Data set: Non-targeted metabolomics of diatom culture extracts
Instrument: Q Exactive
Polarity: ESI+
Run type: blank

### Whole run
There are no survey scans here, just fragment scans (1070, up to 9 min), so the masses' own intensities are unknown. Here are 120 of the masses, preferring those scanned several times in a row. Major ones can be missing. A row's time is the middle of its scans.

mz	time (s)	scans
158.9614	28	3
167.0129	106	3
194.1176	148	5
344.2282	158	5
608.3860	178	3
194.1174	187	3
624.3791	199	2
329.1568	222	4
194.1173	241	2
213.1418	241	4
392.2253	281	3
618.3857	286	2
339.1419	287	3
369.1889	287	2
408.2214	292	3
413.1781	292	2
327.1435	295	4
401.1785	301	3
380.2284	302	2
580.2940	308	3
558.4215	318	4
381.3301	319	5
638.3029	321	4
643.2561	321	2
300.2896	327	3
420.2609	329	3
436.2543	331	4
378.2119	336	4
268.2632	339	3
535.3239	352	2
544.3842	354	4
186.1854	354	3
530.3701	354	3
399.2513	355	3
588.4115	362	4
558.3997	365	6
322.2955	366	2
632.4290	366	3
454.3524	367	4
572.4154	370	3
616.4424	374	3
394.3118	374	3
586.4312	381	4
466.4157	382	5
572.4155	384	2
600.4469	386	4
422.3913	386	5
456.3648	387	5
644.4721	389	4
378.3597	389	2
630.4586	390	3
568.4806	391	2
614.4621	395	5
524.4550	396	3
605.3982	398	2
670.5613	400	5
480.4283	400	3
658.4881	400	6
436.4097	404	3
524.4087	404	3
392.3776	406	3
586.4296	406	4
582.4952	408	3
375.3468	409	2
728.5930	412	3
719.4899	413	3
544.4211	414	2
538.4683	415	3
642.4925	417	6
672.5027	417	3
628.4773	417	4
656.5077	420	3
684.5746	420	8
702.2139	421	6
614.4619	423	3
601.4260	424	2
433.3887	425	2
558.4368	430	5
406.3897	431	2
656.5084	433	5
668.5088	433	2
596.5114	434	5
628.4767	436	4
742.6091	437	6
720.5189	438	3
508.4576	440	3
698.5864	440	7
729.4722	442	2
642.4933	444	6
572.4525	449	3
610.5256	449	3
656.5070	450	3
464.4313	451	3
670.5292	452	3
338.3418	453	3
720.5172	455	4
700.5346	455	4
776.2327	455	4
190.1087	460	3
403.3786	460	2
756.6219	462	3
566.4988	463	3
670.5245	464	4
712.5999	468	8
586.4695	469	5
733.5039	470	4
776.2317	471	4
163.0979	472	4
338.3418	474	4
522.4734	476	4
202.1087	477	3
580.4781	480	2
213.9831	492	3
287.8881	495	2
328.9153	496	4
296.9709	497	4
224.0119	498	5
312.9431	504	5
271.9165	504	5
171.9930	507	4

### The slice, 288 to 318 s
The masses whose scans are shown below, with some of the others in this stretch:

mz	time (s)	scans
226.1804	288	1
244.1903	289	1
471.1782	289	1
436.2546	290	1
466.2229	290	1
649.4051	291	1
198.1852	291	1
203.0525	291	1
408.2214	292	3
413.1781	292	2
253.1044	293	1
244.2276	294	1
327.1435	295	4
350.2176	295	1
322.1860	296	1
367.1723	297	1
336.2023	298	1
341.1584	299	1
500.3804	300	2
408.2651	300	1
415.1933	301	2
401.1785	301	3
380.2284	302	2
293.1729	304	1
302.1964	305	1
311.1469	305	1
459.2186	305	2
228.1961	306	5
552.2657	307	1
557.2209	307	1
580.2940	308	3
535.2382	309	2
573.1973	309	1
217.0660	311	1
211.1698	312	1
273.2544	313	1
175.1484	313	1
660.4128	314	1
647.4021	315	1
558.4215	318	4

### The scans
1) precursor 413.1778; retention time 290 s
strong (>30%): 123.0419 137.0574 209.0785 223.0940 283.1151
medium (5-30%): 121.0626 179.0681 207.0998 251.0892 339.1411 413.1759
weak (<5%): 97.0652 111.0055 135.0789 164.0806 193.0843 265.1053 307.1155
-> Ion C18H30NaO9+, likely [M+Na]+ of C18H30O9; structure open.
Peak formulas, by exact mass: 413.1759 precursor | 339.1411 C15H24NaO7+ (loss of C3H6O2) | 283.1151 C12H20NaO6+ | 251.0892 C11H16NaO5+ | 223.0940 C10H16NaO4+ | 209.0785 C9H14NaO4+ | 207.0998 C10H16NaO3+ | 179.0681 C8H12NaO3+ | 137.0574 C6H10NaO2+ | 123.0419 C5H8NaO2+ | 121.0626 C6H10NaO+ | 111.0055 C3H4NaO3+

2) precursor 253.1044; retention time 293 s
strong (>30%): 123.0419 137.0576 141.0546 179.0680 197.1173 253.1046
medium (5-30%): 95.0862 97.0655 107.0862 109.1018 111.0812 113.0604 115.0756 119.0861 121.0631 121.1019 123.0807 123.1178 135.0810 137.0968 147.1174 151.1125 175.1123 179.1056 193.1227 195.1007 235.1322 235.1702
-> Tentative composition C11H18NaO5+.
Peak formulas, by exact mass: 253.1046 precursor | 195.1007 C9H16NaO3+ (loss of C2H2O2) | 179.1056 C9H16NaO2+ (loss of C2H2O3) | 179.0680 C8H12NaO3+ (loss of C3H6O2) | 151.1125 C10H15O+ | 141.0546 C7H9O3+ | 137.0968 C9H13O+ | 137.0576 C6H10NaO2+ | 135.0810 C9H11O+ | 123.1178 C9H15+ | 123.0807 C8H11O+ | 123.0419 C5H8NaO2+ | 121.1019 C9H13+ | 121.0631 C6H10NaO+ | 119.0861 C9H11+ | 115.0756 C6H11O2+ | 113.0604 C6H9O2+ | 111.0812 C7H11O+ | 109.1018 C8H13+ | 107.0862 C8H11+ | 97.0655 C6H9O+ | 95.0862 C7H11+

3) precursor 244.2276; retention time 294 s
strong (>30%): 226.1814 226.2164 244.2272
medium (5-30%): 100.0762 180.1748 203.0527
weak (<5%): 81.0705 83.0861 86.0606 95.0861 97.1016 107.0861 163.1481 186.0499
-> Ion C14H30NO2+, likely [M+H]+ of C14H29NO2; structure open.
Peak formulas, by exact mass: 244.2272 precursor | 226.2164 C14H28NO+ (loss of H2O) | 180.1748 C12H22N+ | 163.1481 C12H19+ | 100.0762 C5H10NO+ | 86.0606 C4H8NO+

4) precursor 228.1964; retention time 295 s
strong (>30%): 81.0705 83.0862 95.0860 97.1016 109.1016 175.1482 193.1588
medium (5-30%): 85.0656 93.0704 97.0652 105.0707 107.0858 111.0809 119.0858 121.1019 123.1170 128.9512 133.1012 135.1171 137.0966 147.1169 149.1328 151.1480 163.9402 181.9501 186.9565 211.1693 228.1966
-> Ion formula C13H26NO2+; adduct and structure open. Likely class: Fatty Acyls.
Peak formulas, by exact mass: 228.1966 precursor | 211.1693 C13H23O2+ (loss of NH3) | 193.1588 C13H21O+ (loss of H2O + NH3) | 175.1482 C13H19+ (loss of 2 H2O + NH3) | 151.1480 C11H19+ (loss of C2H7NO2) | 149.1328 C11H17+ | 147.1169 C11H15+ | 135.1171 C10H15+ | 133.1012 C10H13+ | 123.1170 C9H15+ | 121.1019 C9H13+ | 119.0858 C9H11+ | 111.0809 C7H11O+ | 109.1016 C8H13+ | 107.0858 C8H11+ | 105.0707 C8H9+ | 97.1016 C7H13+ | 97.0652 C6H9O+ | 95.0860 C7H11+ | 93.0704 C7H9+ | 85.0656 C5H9O+ | 83.0862 C6H11+ | 81.0705 C6H9+

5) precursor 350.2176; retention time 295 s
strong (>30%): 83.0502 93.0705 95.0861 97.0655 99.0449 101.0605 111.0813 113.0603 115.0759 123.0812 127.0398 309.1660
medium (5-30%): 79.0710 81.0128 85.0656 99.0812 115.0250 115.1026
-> Tentative formulas, best first: C16H32NO7+ 0.78. The first would be C16H28O7 as [M+NH4]+. Assuming C16H32NO7+: fragments: 127.0398 C6H7O3+, 123.0812 C8H11O+, 115.0759 C6H11O2+, 113.0603 C6H9O2+, 111.0813 C7H11O+, 101.0605 C5H9O2+, 99.0812 C6H11O+, 99.0449 C5H7O2+, 97.0655 C6H9O+, 95.0861 C7H11+, 93.0705 C7H9+, 85.0656 C5H9O+, 83.0502 C5H7O+.

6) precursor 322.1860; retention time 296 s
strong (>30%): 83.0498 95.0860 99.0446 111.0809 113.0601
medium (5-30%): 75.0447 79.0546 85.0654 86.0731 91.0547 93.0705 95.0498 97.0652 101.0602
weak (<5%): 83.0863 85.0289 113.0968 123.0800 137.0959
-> Ion C14H28NO7+, likely [M+NH4]+ of C14H24O7; structure open.
Peak formulas, by exact mass: 113.0968 C7H13O+ | 113.0601 C6H9O2+ | 111.0809 C7H11O+ | 101.0602 C5H9O2+ | 99.0446 C5H7O2+ | 97.0652 C6H9O+ | 95.0860 C7H11+ | 95.0498 C6H7O+ | 93.0705 C7H9+ | 91.0547 C7H7+ | 85.0654 C5H9O+ | 85.0289 C4H5O2+ | 83.0863 C6H11+ | 83.0498 C5H7O+ | 79.0546 C6H7+ | 75.0447 C3H7O2+

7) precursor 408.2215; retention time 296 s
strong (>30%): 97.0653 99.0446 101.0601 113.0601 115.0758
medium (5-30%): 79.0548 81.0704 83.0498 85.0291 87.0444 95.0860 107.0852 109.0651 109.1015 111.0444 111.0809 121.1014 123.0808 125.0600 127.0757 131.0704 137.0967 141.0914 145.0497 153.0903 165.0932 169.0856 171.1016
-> Appears at about the same time as scan 1, and together they fit one molecule, C18H30O9, as [M+Na]+ there and [M+NH4]+ here. The ion is then C18H34NO9+.
Peak formulas, by exact mass: 171.1016 C9H15O3+ | 169.0856 C9H13O3+ | 145.0497 C6H9O4+ | 141.0914 C8H13O2+ | 137.0967 C9H13O+ | 131.0704 C6H11O3+ | 127.0757 C7H11O2+ | 125.0600 C7H9O2+ | 123.0808 C8H11O+ | 121.1014 C9H13+ | 115.0758 C6H11O2+ | 113.0601 C6H9O2+ | 111.0809 C7H11O+ | 111.0444 C6H7O2+ | 109.1015 C8H13+ | 109.0651 C7H9O+ | 107.0852 C8H11+ | 101.0601 C5H9O2+ | 99.0446 C5H7O2+ | 97.0653 C6H9O+ | 95.0860 C7H11+ | 87.0444 C4H7O2+ | 85.0291 C4H5O2+ | 83.0498 C5H7O+ | 81.0704 C6H9+ | 79.0548 C6H7+

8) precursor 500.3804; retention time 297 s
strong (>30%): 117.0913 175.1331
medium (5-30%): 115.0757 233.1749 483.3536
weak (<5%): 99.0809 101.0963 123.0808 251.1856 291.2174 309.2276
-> Likely PPG (8), CC(O)COC(C)COC(C)COC(C)COC(C)COC(C)COC(C)COC(C)CO (C24H50O9, [M+NH4]+). Likely class: Organooxygen compounds.
Peak formulas, by exact mass: 483.3536 C24H51O9+ (loss of NH3) | 233.1749 C12H25O4+ | 175.1331 C9H19O3+ | 117.0913 C6H13O2+ | 115.0757 C6H11O2+ | 99.0809 C6H11O+
Chance of each structure for C24H50O9 [M+NH4]+: PPG (8), CC(O)COC(C)COC(C)COC(C)COC(C)COC(C)COC(C)COC(C)CO (0.77) | OCCCOCCCOCCCOCCCOCCCOCCCOCCCOCCCO (0.05) | CC(O)COC(C)COC(C)COC(C)COCC(C)OCC(C)OCC(C)OCC(C)O (0.04) | none of these (0.14)

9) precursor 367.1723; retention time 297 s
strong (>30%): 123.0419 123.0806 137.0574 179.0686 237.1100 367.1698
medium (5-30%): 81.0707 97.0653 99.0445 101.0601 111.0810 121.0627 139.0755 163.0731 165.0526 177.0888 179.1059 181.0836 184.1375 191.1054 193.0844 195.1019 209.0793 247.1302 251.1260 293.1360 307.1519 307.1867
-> By mass alone: 111.0810 C7H11O+, 99.0445 C5H7O2+, 97.0653 C6H9O+, 81.0707 C6H9+. Tentative formulas, best first: C17H28NaO7+ 0.20.

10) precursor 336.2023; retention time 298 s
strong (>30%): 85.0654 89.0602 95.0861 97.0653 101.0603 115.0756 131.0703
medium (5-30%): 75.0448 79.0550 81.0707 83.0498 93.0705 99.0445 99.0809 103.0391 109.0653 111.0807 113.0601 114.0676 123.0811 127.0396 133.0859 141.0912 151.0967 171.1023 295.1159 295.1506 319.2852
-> Ion C15H30NO7+, likely [M+NH4]+ of C15H26O7; structure open.
Peak formulas, by exact mass: 171.1023 C9H15O3+ | 151.0967 C6H15O4+ | 141.0912 C8H13O2+ | 133.0859 C6H13O3+ | 131.0703 C6H11O3+ | 127.0396 C6H7O3+ | 123.0811 C8H11O+ | 115.0756 C6H11O2+ | 113.0601 C6H9O2+ | 111.0807 C7H11O+ | 109.0653 C7H9O+ | 103.0391 C4H7O3+ | 101.0603 C5H9O2+ | 99.0809 C6H11O+ | 99.0445 C5H7O2+ | 97.0653 C6H9O+ | 95.0861 C7H11+ | 93.0705 C7H9+ | 89.0602 C4H9O2+ | 85.0654 C5H9O+ | 83.0498 C5H7O+ | 81.0707 C6H9+ | 79.0550 C6H7+ | 75.0448 C3H7O2+

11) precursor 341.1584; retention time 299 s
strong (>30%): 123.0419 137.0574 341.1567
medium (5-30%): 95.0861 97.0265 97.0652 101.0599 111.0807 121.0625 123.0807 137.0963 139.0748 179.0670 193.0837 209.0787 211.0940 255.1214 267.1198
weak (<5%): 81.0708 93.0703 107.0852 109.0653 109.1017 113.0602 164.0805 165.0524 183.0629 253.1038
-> Appears at about the same time as scan 10, and the two masses fit one molecule, C15H26O7, as [M+NH4]+ there and [M+Na]+ here. So this ion is probably C15H26NaO7+.
Peak formulas, by exact mass: 341.1567 precursor | 267.1198 C12H20NaO5+ (loss of C3H6O2) | 255.1214 C11H20NaO5+ (loss of C4H6O2) | 211.0940 C9H16NaO4+ | 209.0787 C9H14NaO4+ | 193.0837 C9H14NaO3+ | 183.0629 C7H12NaO4+ | 165.0524 C7H10NaO3+ | 137.0963 C9H13O+ | 137.0574 C6H10NaO2+ | 123.0807 C8H11O+ | 123.0419 C5H8NaO2+ | 121.0625 C6H10NaO+ | 111.0807 C7H11O+ | 109.1017 C8H13+ | 107.0852 C8H11+ | 101.0599 C5H9O2+ | 97.0652 C6H9O+ | 97.0265 C3H6NaO2+ | 95.0861 C7H11+ | 81.0708 C6H9+

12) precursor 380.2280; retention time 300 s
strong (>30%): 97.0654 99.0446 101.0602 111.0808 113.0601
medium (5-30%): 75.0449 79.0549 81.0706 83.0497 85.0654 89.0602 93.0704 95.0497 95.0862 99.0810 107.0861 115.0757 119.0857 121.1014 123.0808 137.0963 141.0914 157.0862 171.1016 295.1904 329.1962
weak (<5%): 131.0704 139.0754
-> Ion C17H34NO8+, likely [M+NH4]+ of C17H30O8; structure open.
Peak formulas, by exact mass: 171.1016 C9H15O3+ | 157.0862 C8H13O3+ | 141.0914 C8H13O2+ | 139.0754 C8H11O2+ | 137.0963 C9H13O+ | 131.0704 C6H11O3+ | 123.0808 C8H11O+ | 121.1014 C9H13+ | 119.0857 C9H11+ | 115.0757 C6H11O2+ | 113.0601 C6H9O2+ | 111.0808 C7H11O+ | 107.0861 C8H11+ | 101.0602 C5H9O2+ | 99.0810 C6H11O+ | 99.0446 C5H7O2+ | 97.0654 C6H9O+ | 95.0862 C7H11+ | 95.0497 C6H7O+ | 93.0704 C7H9+ | 89.0602 C4H9O2+ | 85.0654 C5H9O+ | 83.0497 C5H7O+ | 81.0706 C6H9+ | 79.0549 C6H7+ | 75.0449 C3H7O2+

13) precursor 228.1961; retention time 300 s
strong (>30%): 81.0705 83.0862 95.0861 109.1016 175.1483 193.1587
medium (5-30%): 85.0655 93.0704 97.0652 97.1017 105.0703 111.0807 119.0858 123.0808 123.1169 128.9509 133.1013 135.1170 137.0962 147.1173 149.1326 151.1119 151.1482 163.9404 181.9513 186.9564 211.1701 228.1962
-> Ion formula C13H26NO2+; adduct and structure open. Likely class: Fatty Acyls.
Peak formulas, by exact mass: 228.1962 precursor | 211.1701 C13H23O2+ (loss of NH3) | 193.1587 C13H21O+ (loss of H2O + NH3) | 175.1483 C13H19+ (loss of 2 H2O + NH3) | 151.1482 C11H19+ (loss of C2H7NO2) | 151.1119 C10H15O+ | 149.1326 C11H17+ | 147.1173 C11H15+ | 135.1170 C10H15+ | 133.1013 C10H13+ | 123.1169 C9H15+ | 123.0808 C8H11O+ | 119.0858 C9H11+ | 111.0807 C7H11O+ | 109.1016 C8H13+ | 105.0703 C8H9+ | 97.1017 C7H13+ | 97.0652 C6H9O+ | 95.0861 C7H11+ | 93.0704 C7H9+ | 85.0655 C5H9O+ | 83.0862 C6H11+ | 81.0705 C6H9+

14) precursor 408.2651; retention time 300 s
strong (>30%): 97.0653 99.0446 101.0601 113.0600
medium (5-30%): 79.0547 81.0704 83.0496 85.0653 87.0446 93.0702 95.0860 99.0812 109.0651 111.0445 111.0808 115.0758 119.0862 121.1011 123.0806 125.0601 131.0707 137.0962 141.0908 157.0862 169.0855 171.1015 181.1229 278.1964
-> By mass alone: 121.1011 C9H13+, 119.0862 C9H11+, 101.0601 C5H9O2+, 99.0812 C6H11O+, 99.0446 C5H7O2+, 97.0653 C6H9O+, 95.0860 C7H11+, 93.0702 C7H9+, 87.0446 C4H7O2+, 85.0653 C5H9O+, 83.0496 C5H7O+, 81.0704 C6H9+, 79.0547 C6H7+. Tentative formulas, best first: C25H34N3O2+ 0.49; C23H39NO3P+ 0.09.

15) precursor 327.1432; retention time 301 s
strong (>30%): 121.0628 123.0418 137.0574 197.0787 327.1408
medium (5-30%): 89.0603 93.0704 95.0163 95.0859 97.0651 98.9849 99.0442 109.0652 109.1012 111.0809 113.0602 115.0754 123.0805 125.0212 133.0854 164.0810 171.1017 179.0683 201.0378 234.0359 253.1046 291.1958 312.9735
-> Ion C14H24NaO7+, likely [M+Na]+ of C14H24O7; structure open.
Peak formulas, by exact mass: 327.1408 precursor | 253.1046 C11H18NaO5+ (loss of C3H6O2) | 201.0378 C6H10NaO6+ | 197.0787 C8H14NaO4+ | 179.0683 C8H12NaO3+ | 171.1017 C9H15O3+ | 137.0574 C6H10NaO2+ | 133.0854 C6H13O3+ | 125.0212 C4H6NaO3+ | 123.0805 C8H11O+ | 123.0418 C5H8NaO2+ | 121.0628 C6H10NaO+ | 115.0754 C6H11O2+ | 113.0602 C6H9O2+ | 111.0809 C7H11O+ | 109.1012 C8H13+ | 109.0652 C7H9O+ | 99.0442 C5H7O2+ | 97.0651 C6H9O+ | 95.0859 C7H11+ | 93.0704 C7H9+ | 89.0603 C4H9O2+

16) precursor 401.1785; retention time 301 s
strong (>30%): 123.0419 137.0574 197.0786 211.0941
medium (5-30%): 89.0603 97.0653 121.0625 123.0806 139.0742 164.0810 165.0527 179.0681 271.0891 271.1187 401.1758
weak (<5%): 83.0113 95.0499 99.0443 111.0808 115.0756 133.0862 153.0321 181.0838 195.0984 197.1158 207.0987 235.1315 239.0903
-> Ion C17H30NaO9+, likely [M+Na]+ of C17H30O9; structure open. A better scan would help confirm this.
Peak formulas, by exact mass: 401.1758 precursor | 271.1187 C13H19O6+ | 211.0941 C9H16NaO4+ | 197.1158 C9H18NaO3+ | 197.0786 C8H14NaO4+ | 181.0838 C8H14NaO3+ | 179.0681 C8H12NaO3+ | 165.0527 C7H10NaO3+ | 139.0742 C6H12NaO2+ | 137.0574 C6H10NaO2+ | 123.0806 C8H11O+ | 123.0419 C5H8NaO2+ | 121.0625 C6H10NaO+ | 115.0756 C6H11O2+ | 111.0808 C7H11O+ | 97.0653 C6H9O+ | 89.0603 C4H9O2+

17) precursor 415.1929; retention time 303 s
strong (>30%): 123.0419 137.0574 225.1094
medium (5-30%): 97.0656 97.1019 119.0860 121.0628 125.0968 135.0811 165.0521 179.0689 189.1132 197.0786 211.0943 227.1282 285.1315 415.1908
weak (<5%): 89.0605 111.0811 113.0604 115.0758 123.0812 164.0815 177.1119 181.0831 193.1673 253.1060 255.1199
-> By mass alone: 135.0811 C9H11O+, 125.0968 C8H13O+, 119.0860 C9H11+, 97.1019 C7H13+, 97.0656 C6H9O+.

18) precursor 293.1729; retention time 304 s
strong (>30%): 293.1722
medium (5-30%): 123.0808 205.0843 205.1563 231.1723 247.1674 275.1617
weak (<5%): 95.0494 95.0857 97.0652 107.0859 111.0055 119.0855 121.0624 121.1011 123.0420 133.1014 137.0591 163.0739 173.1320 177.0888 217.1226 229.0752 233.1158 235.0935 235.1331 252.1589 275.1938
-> Tentative composition C15H26NaO4+.
Peak formulas, by exact mass: 293.1722 precursor | 275.1617 C15H24NaO3+ (loss of H2O) | 247.1674 C14H24NaO2+ (loss of CH2O2) | 233.1158 C12H18NaO3+ (loss of C3H8O) | 231.1723 C14H24NaO+ (loss of CH2O3) | 205.1563 C12H22NaO+ (loss of C3H4O3) | 205.0843 C10H14NaO3+ (loss of C5H12O) | 177.0888 C9H14NaO2+ | 163.0739 C8H12NaO2+ | 133.1014 C10H13+ | 123.0808 C8H11O+ | 123.0420 C5H8NaO2+ | 121.1011 C9H13+ | 121.0624 C6H10NaO+ | 119.0855 C9H11+ | 111.0055 C3H4NaO3+ | 107.0859 C8H11+ | 97.0652 C6H9O+ | 95.0857 C7H11+ | 95.0494 C6H7O+

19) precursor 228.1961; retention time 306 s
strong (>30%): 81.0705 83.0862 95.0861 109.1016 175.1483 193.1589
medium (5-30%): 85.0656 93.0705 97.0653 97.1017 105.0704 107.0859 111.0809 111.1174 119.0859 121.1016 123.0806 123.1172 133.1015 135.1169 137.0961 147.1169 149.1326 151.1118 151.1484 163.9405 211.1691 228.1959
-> Ion formula C13H26NO2+; adduct and structure open. Likely class: Fatty Acyls.
Peak formulas, by exact mass: 228.1959 precursor | 211.1691 C13H23O2+ (loss of NH3) | 193.1589 C13H21O+ (loss of H2O + NH3) | 175.1483 C13H19+ (loss of 2 H2O + NH3) | 151.1484 C11H19+ (loss of C2H7NO2) | 151.1118 C10H15O+ | 149.1326 C11H17+ | 147.1169 C11H15+ | 135.1169 C10H15+ | 133.1015 C10H13+ | 123.1172 C9H15+ | 123.0806 C8H11O+ | 121.1016 C9H13+ | 119.0859 C9H11+ | 111.1174 C8H15+ | 111.0809 C7H11O+ | 109.1016 C8H13+ | 107.0859 C8H11+ | 105.0704 C8H9+ | 97.1017 C7H13+ | 97.0653 C6H9O+ | 95.0861 C7H11+ | 93.0705 C7H9+ | 85.0656 C5H9O+ | 83.0862 C6H11+ | 81.0705 C6H9+

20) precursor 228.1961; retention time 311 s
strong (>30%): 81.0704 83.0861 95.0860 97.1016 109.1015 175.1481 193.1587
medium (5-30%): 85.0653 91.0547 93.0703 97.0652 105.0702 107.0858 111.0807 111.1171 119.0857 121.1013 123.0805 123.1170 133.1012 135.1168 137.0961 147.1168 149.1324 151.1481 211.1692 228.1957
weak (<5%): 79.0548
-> Ion formula C13H26NO2+; adduct and structure open. Likely class: Fatty Acyls.
Peak formulas, by exact mass: 228.1957 precursor | 211.1692 C13H23O2+ (loss of NH3) | 193.1587 C13H21O+ (loss of H2O + NH3) | 175.1481 C13H19+ (loss of 2 H2O + NH3) | 151.1481 C11H19+ (loss of C2H7NO2) | 149.1324 C11H17+ | 147.1168 C11H15+ | 135.1168 C10H15+ | 133.1012 C10H13+ | 123.1170 C9H15+ | 123.0805 C8H11O+ | 121.1013 C9H13+ | 119.0857 C9H11+ | 111.1171 C8H15+ | 111.0807 C7H11O+ | 109.1015 C8H13+ | 107.0858 C8H11+ | 105.0702 C8H9+ | 97.1016 C7H13+ | 97.0652 C6H9O+ | 95.0860 C7H11+ | 93.0703 C7H9+ | 91.0547 C7H7+ | 85.0653 C5H9O+ | 83.0861 C6H11+ | 81.0704 C6H9+ | 79.0548 C6H7+

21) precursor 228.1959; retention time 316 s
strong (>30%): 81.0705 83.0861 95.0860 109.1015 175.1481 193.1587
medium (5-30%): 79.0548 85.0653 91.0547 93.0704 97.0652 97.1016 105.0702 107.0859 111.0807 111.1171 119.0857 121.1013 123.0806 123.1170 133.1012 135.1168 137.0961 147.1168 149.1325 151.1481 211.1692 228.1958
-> Ion formula C13H26NO2+; adduct and structure open. Likely class: Fatty Acyls.
Peak formulas, by exact mass: 228.1958 precursor | 211.1692 C13H23O2+ (loss of NH3) | 193.1587 C13H21O+ (loss of H2O + NH3) | 175.1481 C13H19+ (loss of 2 H2O + NH3) | 151.1481 C11H19+ (loss of C2H7NO2) | 149.1325 C11H17+ | 147.1168 C11H15+ | 135.1168 C10H15+ | 133.1012 C10H13+ | 123.1170 C9H15+ | 123.0806 C8H11O+ | 121.1013 C9H13+ | 119.0857 C9H11+ | 111.1171 C8H15+ | 111.0807 C7H11O+ | 109.1015 C8H13+ | 107.0859 C8H11+ | 105.0702 C8H9+ | 97.1016 C7H13+ | 97.0652 C6H9O+ | 95.0860 C7H11+ | 93.0704 C7H9+ | 91.0547 C7H7+ | 85.0653 C5H9O+ | 83.0861 C6H11+ | 81.0705 C6H9+ | 79.0548 C6H7+

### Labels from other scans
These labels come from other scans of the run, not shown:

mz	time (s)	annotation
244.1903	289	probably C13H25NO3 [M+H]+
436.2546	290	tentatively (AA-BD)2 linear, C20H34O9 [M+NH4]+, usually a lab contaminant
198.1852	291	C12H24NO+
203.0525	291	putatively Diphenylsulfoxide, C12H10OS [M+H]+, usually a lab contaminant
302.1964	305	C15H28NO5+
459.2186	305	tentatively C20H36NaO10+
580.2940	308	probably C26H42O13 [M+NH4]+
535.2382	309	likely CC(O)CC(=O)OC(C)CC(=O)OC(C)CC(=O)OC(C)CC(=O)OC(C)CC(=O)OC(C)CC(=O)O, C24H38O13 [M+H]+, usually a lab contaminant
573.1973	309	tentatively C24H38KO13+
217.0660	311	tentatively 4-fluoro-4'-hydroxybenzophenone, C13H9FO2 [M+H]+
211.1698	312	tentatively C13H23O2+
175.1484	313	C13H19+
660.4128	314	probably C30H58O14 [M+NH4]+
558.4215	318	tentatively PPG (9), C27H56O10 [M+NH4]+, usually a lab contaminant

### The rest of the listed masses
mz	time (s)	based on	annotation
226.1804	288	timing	probably [M+H-H2O]+ of the molecule that gives 244.1903 (C13H25NO3)
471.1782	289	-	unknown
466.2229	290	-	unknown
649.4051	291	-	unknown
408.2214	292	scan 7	probably C18H30O9 [M+NH4]+
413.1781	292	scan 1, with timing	probably [M+Na]+ of the molecule that gives 408.2214 (C18H30O9)
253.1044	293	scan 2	tentatively C11H18NaO5+
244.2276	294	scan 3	probably C14H29NO2 [M+H]+
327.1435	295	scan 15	probably C14H24O7 [M+Na]+
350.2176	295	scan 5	unknown
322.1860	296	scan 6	probably C14H24O7 [M+NH4]+
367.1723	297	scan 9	unknown
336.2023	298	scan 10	probably C15H26O7 [M+NH4]+
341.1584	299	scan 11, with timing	probably [M+Na]+ of the molecule that gives 336.2023 (C15H26O7)
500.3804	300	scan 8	likely PPG (8), C24H50O9 [M+NH4]+, usually a lab contaminant
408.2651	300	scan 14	unknown
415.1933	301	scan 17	unknown
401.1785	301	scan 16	probably C17H30O9 [M+Na]+
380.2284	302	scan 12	probably C17H30O8 [M+NH4]+
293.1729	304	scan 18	tentatively C15H26NaO4+
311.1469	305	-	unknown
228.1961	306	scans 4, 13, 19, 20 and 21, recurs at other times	C13H26NO2+ (perhaps background, or a peak's tail)
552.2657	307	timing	probably [M+NH4]+ of the molecule that gives 535.2382 (C24H38O13), usually a lab contaminant
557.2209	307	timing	probably [M+Na]+ of the molecule that gives 535.2382 (C24H38O13), usually a lab contaminant
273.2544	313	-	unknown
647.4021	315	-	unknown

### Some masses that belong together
- At 289 s, 2 masses probably come from one molecule, C13H25NO3: 244.1903 [M+H]+ and 226.1804 [M+H-H2O]+.
- At 292 s, 2 masses probably come from one molecule, C18H30O9: 408.2214 [M+NH4]+ and 413.1781 [M+Na]+.
- At 298 s, 2 masses probably come from one molecule, C15H26O7: 336.2023 [M+NH4]+ and 341.1584 [M+Na]+.
- At 309 s, 3 masses probably come from one molecule, likely CC(O)CC(=O)OC(C)CC(=O)OC(C)CC(=O)OC(C)CC(=O)OC(C)CC(=O)OC(C)CC(=O)O (C24H38O13), usually a lab contaminant: 535.2382 [M+H]+, 557.2209 [M+Na]+ and 552.2657 [M+NH4]+.